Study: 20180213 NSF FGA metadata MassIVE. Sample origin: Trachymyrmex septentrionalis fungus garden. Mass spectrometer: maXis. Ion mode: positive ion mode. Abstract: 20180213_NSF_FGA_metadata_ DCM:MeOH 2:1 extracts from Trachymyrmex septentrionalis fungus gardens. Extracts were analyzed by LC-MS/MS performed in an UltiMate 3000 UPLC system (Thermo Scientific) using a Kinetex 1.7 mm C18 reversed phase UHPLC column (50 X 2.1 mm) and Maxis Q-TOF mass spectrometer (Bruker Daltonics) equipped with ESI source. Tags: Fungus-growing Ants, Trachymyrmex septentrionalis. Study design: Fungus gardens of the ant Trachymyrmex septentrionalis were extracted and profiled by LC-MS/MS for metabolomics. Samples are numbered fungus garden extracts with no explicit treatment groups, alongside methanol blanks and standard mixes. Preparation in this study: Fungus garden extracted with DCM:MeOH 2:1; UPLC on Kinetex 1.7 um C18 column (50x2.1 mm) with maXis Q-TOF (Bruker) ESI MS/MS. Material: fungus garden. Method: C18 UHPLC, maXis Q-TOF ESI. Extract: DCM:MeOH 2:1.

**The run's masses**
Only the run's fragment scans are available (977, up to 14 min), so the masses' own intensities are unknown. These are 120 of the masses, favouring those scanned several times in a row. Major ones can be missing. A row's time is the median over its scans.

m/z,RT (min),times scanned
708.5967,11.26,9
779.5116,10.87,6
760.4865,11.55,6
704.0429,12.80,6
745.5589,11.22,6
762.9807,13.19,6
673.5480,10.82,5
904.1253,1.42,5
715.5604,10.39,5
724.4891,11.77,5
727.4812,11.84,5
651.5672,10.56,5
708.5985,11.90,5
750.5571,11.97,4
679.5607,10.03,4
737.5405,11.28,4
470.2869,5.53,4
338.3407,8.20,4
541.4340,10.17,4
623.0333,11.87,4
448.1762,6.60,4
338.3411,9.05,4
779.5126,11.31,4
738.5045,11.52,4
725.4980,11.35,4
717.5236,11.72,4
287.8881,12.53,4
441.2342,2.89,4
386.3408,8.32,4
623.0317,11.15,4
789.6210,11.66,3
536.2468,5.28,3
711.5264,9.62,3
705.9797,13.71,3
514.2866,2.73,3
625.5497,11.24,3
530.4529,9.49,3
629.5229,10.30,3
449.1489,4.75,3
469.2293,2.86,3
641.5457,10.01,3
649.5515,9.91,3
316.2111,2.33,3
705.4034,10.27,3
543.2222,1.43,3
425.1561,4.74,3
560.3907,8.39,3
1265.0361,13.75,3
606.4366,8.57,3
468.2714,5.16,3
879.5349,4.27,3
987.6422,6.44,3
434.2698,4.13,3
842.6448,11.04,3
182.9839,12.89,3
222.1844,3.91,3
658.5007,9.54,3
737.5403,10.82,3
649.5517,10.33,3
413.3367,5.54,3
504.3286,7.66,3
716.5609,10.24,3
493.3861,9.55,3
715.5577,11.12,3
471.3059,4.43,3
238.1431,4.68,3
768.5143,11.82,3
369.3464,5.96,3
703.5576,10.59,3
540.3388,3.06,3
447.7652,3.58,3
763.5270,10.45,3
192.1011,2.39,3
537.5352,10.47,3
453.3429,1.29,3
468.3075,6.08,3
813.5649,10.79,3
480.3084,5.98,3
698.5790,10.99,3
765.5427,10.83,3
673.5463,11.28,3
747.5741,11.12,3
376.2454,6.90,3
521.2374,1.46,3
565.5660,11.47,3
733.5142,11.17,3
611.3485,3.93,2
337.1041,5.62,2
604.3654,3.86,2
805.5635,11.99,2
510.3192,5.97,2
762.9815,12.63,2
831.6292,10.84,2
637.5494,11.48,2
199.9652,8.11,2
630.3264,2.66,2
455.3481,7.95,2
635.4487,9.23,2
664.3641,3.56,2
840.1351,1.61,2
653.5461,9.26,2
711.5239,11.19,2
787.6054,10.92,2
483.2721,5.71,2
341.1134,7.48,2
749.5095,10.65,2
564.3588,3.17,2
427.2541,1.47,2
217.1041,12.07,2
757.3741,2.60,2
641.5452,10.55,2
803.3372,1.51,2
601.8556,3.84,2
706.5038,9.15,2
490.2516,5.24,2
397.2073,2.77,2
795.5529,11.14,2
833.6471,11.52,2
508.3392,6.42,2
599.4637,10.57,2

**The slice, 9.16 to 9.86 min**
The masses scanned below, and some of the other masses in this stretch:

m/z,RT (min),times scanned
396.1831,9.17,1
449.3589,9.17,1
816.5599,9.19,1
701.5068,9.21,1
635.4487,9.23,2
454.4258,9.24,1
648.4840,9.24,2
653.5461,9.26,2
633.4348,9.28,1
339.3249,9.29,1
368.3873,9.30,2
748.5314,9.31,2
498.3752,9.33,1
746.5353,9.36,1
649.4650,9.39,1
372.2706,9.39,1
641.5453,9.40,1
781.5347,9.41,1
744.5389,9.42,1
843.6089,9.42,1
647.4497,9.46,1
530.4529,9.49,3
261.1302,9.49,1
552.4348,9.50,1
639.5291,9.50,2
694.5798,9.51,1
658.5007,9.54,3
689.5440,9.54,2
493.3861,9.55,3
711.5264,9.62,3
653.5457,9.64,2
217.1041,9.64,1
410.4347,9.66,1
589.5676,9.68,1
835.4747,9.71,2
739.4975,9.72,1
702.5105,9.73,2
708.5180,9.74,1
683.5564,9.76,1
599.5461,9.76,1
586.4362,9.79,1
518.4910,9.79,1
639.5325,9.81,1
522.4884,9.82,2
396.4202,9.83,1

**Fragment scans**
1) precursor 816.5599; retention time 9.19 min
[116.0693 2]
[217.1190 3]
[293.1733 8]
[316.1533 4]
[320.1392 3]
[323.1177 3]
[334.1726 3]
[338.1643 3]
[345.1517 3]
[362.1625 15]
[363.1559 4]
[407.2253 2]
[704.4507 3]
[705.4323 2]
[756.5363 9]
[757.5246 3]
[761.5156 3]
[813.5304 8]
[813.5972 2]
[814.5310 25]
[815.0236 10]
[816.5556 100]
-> Neutral losses: C2H4O2 to 756.5363. Low-mass fragments fit 116.0693 C5H10NO2+.

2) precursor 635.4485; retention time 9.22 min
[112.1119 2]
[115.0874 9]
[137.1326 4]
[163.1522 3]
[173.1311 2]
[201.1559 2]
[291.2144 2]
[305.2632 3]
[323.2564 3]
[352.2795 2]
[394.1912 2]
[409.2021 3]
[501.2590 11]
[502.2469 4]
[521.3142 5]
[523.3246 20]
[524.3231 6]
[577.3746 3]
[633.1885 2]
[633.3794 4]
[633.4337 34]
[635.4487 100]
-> Low-mass fragments fit 137.1326 C10H17+, 115.0874 C5H11N2O+, 112.1119 C7H14N+.

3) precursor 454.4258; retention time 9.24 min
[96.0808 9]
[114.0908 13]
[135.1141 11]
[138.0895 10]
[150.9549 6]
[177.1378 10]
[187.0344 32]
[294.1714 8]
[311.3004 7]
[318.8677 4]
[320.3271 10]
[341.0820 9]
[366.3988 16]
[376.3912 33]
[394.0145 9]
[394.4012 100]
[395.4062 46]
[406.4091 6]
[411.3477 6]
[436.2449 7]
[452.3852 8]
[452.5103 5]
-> Best ion formula, uncertain: C28H56NO3+.
Assigned peaks:
- 96.0808 C6H10N+
- 114.0908 C6H12NO+
- 376.3912 C26H50N+
- 394.4012 C26H52NO+

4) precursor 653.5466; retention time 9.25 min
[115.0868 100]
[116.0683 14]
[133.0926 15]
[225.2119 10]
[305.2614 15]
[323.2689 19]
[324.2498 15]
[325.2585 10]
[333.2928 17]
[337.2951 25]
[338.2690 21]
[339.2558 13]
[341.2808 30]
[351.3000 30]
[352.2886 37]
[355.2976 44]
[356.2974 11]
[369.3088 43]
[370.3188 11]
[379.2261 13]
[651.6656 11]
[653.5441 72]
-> Low-mass fragments fit 115.0868 C5H11N2O+.

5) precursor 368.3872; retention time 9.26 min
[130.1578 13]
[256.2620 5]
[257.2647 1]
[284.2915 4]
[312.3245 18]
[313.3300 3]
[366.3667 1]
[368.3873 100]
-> C24H50NO+; most likely C24H49NO as [M+H]+. No structure assigned. Class: Fatty Acyls.
Possible structures for C24H49NO [M+H]+ (probability):
- 0.29 N,N-dibutylhexadecanamide, CCCCCCCCCCCCCCCC(=O)N(CCCC)CCCC
- 0.10 CCCCCCCCCCCCCCCC(=O)N(CC(C)C)CC(C)C (in silico)
- 0.61 something else
Assigned peaks:
- 130.1578 C8H20N+
- 256.2620 C16H34NO+
- 312.3245 C20H42NO+
- 368.3873 C24H50NO+ precursor

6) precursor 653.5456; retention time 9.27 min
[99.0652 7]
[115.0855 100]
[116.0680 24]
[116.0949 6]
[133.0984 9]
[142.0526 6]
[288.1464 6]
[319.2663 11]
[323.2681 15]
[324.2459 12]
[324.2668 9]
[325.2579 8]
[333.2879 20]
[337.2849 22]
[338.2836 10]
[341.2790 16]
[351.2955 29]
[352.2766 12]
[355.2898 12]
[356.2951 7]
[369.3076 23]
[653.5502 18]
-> Low-mass fragments fit 115.0855 C5H11N2O+, 99.0652 C3H7N4+.

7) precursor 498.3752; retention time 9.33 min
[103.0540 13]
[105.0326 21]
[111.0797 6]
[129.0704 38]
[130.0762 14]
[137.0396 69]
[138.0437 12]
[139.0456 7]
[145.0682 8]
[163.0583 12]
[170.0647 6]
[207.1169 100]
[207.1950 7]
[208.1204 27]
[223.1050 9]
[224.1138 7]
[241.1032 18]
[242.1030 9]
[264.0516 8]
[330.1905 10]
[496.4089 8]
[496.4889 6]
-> Low-mass fragments fit 129.0704 C10H9+, 103.0540 C8H7+.

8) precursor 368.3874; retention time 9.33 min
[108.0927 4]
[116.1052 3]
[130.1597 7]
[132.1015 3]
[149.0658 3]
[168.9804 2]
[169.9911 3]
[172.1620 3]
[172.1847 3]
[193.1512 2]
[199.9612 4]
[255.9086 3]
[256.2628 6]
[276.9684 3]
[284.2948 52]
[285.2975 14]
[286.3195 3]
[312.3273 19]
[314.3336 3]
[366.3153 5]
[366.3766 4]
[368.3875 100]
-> C24H50NO+; most likely C24H49NO as [M+H]+. No structure assigned. Class: Fatty Acyls. A better scan would help confirm this.
Possible structures for C24H49NO [M+H]+ (probability):
- 0.26 N,N-dibutylhexadecanamide, CCCCCCCCCCCCCCCC(=O)N(CCCC)CCCC
- 0.09 CCCCCCCCCCCCCCCC(=O)N(CC(C)C)CC(C)C (in silico)
- 0.65 something else
Assigned peaks:
- 130.1597 C8H20N+
- 256.2628 C16H34NO+
- 284.2948 C18H38NO+
- 312.3273 C20H42NO+
- 368.3875 C24H50NO+ precursor

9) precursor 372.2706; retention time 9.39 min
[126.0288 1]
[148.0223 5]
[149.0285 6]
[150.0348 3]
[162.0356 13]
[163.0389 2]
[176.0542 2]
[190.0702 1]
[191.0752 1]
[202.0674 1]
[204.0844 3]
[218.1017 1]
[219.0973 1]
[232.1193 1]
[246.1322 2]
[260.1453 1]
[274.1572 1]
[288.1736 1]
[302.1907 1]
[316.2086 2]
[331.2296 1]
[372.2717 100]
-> Likely 2-[(Z)-heptadec-8-enyl]-1,3-benzothiazole, CCCCCCCCC=CCCCCCCCc1nc2ccccc2s1 or a close isomer (C24H37NS, [M+H]+). Class: Benzothiazoles.
Assigned peaks:
- 148.0223 C8H6NS+
- 162.0356 C9H8NS+
- 202.0674 C12H12NS+
- 204.0844 C12H14NS+
- 246.1322 C15H20NS+
- 260.1453 C16H22NS+
- 302.1907 C19H28NS+
- 316.2086 C20H30NS+
- 372.2717 C24H38NS+ precursor

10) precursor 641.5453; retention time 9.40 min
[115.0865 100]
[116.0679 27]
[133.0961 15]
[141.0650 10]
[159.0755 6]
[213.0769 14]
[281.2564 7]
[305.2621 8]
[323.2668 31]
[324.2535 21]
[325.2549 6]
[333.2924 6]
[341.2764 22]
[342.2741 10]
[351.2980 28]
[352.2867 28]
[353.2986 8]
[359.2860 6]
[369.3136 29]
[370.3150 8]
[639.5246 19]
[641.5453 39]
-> Low-mass fragments fit 133.0961 C5H13N2O2+, 115.0865 C5H11N2O+.

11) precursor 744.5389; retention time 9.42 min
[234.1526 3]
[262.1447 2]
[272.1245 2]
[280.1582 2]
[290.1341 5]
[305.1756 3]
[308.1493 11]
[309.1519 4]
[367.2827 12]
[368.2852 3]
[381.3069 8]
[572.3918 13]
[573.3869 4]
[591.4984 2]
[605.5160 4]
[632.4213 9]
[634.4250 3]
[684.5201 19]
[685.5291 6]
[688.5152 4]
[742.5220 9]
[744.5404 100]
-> Neutral losses: C2H4O2 to 684.5201.

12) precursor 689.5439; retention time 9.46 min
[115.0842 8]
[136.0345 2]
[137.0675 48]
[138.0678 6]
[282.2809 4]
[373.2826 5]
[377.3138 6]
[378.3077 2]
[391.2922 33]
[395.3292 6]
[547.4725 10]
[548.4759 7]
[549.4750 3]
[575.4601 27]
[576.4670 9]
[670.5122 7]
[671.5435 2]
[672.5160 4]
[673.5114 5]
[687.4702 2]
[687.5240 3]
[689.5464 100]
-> Best ion formula, uncertain: C39H74N2NaO6+. This ion alone may not settle the call.
Assigned peaks:
- 137.0675 C5H10N2NaO+
- 282.2809 C18H36NO+
- 575.4601 C34H64NaO5+
- 672.5160 C39H71NNaO6+
- 673.5114 C38H70N2NaO6+
- 689.5464 C39H74N2NaO6+ precursor

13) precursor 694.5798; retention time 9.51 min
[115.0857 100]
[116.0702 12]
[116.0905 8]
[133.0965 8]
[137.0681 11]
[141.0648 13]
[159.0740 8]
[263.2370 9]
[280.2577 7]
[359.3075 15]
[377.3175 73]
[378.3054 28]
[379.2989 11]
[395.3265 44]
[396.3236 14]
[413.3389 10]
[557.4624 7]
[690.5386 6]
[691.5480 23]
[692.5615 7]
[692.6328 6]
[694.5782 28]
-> Low-mass fragments fit 116.0702 C5H10NO2+, 115.0857 C5H11N2O+.

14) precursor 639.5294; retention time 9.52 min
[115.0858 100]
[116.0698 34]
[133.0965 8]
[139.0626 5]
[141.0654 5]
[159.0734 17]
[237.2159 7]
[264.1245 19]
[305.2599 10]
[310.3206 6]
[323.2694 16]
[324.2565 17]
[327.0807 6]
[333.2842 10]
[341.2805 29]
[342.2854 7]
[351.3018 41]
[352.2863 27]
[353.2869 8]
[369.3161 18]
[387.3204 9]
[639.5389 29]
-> Low-mass fragments fit 116.0698 C5H10NO2+, 115.0858 C5H11N2O+.

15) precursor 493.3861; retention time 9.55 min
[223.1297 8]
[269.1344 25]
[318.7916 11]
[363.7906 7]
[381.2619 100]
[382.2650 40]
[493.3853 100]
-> C28H54NaO5+; most likely C28H54O5 as [M+Na]+. No structure assigned. A better scan would help confirm this.
Possible structures for C28H54O5 [M+Na]+ (probability):
- 0.17 2-ethylhexyl 6-[6-(2-ethylhexoxy)-6-oxohexoxy]hexanoate, CCCCC(CC)COC(=O)CCCCCOCCCCCC(=O)OCC(CC)CCCC
- 0.83 something else
Assigned peaks:
- 223.1297 C11H20NaO3+
- 269.1344 C12H22NaO5+
- 381.2619 C20H38NaO5+
- 493.3853 C28H54NaO5+ precursor

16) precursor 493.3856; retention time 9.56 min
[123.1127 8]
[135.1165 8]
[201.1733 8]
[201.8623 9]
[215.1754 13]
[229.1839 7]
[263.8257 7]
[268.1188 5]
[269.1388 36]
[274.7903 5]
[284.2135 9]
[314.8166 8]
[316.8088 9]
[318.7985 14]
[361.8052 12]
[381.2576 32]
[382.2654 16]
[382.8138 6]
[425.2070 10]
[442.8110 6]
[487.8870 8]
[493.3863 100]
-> Best ion formula, uncertain: C28H54NaO5+. A better scan would help confirm this.

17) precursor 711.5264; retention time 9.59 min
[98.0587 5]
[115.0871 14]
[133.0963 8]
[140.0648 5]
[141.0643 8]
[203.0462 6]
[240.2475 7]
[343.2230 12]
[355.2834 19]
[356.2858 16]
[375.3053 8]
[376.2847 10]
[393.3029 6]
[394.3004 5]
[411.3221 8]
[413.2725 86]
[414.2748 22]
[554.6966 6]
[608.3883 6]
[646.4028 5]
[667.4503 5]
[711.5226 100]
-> Low-mass fragments fit 133.0963 C5H13N2O2+, 115.0871 C5H11N2O+.

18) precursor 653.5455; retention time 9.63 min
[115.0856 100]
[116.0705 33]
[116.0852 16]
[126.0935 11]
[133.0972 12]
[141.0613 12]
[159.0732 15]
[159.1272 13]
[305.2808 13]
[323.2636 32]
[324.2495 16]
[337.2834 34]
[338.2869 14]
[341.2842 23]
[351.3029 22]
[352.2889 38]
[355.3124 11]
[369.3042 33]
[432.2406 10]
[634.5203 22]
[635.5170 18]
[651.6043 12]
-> Low-mass fragments fit 116.0705 C5H10NO2+, 115.0856 C5H11N2O+.

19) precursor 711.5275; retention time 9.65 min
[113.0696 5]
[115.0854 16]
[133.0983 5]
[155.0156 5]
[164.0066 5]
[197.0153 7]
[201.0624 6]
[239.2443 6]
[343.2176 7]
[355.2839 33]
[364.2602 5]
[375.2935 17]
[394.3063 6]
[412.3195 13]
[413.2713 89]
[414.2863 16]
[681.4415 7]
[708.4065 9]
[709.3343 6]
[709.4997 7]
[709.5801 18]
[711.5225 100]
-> Low-mass fragments fit 115.0854 C5H11N2O+.

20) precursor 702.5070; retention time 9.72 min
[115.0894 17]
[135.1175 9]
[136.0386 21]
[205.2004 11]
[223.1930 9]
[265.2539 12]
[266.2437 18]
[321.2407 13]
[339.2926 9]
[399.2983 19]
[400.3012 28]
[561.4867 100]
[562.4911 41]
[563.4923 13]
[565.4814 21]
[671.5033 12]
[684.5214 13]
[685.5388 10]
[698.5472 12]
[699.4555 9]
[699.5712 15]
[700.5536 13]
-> phosphatidylethanolamine; PE 33:2; C38H72NO8P; [M+H]+.
Assigned peaks:
- 135.1175 C10H15+
- 136.0386 C7H6NO2+
- 265.2539 C18H33O+
- 321.2407 C20H33O3+
- 399.2983 C23H44O3P+
- 561.4867 C36H65O4+
- 565.4814 C35H65O5+

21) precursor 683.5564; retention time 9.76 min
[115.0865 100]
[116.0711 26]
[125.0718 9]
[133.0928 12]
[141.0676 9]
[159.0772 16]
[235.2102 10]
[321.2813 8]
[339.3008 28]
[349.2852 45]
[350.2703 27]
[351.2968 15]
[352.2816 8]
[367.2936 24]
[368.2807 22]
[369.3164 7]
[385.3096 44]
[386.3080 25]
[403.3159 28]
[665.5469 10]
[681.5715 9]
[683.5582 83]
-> Neutral losses: H2O to 665.5469. Low-mass fragments fit 125.0718 C6H9N2O+, 116.0711 C5H10NO2+, 115.0865 C5H11N2O+.

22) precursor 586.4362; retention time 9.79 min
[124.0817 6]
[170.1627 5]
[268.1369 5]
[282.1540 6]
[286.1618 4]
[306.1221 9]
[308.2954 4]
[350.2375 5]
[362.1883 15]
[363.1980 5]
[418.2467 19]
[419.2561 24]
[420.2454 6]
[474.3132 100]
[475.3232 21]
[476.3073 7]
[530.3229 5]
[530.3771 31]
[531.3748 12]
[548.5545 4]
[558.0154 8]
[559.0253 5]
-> Best ion formula, uncertain: C38H56N3O2+.
Assigned peaks:
- 306.1221 C18H16N3O2+
- 308.2954 C20H38NO+
- 362.1883 C22H24N3O2+
- 418.2467 C26H32N3O2+
- 474.3132 C30H40N3O2+
- 530.3771 C34H48N3O2+

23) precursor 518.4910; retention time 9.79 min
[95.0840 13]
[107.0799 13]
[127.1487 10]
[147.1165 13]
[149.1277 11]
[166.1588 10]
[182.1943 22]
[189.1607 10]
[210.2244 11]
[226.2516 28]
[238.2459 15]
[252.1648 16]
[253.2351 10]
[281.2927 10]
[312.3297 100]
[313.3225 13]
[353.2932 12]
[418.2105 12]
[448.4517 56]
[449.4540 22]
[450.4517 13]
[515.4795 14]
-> Low-mass fragments fit 166.1588 C11H20N+, 147.1165 C11H15+, 127.1487 C9H19+, 107.0799 C3H11N2O2+.

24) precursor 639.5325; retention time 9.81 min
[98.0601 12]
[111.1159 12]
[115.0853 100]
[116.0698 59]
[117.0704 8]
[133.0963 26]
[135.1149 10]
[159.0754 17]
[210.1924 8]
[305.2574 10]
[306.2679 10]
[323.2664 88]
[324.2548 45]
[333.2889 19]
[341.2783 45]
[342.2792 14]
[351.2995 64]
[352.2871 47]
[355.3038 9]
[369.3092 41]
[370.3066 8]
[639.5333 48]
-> Low-mass fragments fit 133.0963 C5H13N2O2+, 116.0698 C5H10NO2+, 115.0853 C5H11N2O+, 111.1159 C8H15+.

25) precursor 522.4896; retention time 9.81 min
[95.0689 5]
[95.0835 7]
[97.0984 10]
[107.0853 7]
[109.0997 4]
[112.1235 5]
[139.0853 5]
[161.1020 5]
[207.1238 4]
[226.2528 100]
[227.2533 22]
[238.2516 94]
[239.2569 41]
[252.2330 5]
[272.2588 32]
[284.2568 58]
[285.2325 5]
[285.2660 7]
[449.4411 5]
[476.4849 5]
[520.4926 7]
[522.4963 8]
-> Tentative formulas, best first: C33H64NO3+, score 0.80. If right, neutral C33H63NO3, [M+H]+. Under C33H64NO3+: fragment formulas: 476.4849 C32H62NO+, 284.2568 C17H34NO2+, 272.2588 C16H34NO2+, 252.2330 C16H30NO+, 238.2516 C16H32N+, 226.2528 C15H32N+, 109.0997 C8H13+, 107.0853 C8H11+.

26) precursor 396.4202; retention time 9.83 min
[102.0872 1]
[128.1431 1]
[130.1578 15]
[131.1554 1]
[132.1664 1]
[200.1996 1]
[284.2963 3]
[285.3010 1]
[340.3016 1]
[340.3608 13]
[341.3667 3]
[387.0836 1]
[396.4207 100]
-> C26H54NO+; most likely C26H53NO as [M+H]+. No structure assigned. Class: Fatty Acyls.
Possible structures for C26H53NO [M+H]+ (probability):
- 0.24 N,N-dibutyloctadecanamide, CCCCCCCCCCCCCCCCCC(=O)N(CCCC)CCCC
- 0.21 N,N-bis(2-methylpropyl)octadecanamide, CCCCCCCCCCCCCCCCCC(=O)N(CC(C)C)CC(C)C
- 0.04 N,N-di(butan-2-yl)octadecanamide, CCCCCCCCCCCCCCCCCC(=O)N(C(C)CC)C(C)CC
- 0.51 something else
Assigned peaks:
- 128.1431 C8H18N+
- 130.1578 C8H20N+
- 200.1996 C12H26NO+
- 284.2963 C18H38NO+
- 396.4207 C26H54NO+ precursor

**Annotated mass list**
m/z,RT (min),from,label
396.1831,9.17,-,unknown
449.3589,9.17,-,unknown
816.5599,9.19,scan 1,unknown
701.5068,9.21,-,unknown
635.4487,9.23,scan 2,unknown
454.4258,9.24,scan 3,tentatively C28H56NO3+
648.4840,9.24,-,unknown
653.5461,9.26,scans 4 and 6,unknown
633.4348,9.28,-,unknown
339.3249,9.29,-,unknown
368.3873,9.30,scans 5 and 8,probably C24H49NO [M+H]+
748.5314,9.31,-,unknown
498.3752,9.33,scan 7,unknown
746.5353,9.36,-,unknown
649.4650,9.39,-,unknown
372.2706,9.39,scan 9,"likely 2-[(Z)-heptadec-8-enyl]-1,3-benzothiazole or an isomer, C24H37NS [M+H]+, usually a lab contaminant"
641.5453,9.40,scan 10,unknown
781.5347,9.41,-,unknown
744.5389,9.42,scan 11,unknown
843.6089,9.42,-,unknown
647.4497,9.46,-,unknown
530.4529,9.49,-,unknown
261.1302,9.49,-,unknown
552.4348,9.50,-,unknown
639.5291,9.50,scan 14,unknown
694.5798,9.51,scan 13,unknown
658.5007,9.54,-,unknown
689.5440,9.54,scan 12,tentatively C39H74N2NaO6+
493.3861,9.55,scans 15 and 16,probably C28H54O5 [M+Na]+
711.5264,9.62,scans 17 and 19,unknown
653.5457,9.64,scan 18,unknown
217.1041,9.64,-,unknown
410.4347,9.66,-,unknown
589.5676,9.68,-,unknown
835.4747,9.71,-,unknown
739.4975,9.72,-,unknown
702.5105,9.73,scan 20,"PE 33:2, C38H72NO8P [M+H]+"
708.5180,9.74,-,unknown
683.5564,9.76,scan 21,unknown
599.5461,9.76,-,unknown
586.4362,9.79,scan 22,tentatively C38H56N3O2+
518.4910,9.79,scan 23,unknown
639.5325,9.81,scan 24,unknown
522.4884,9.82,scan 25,unknown
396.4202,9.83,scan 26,probably C26H53NO [M+H]+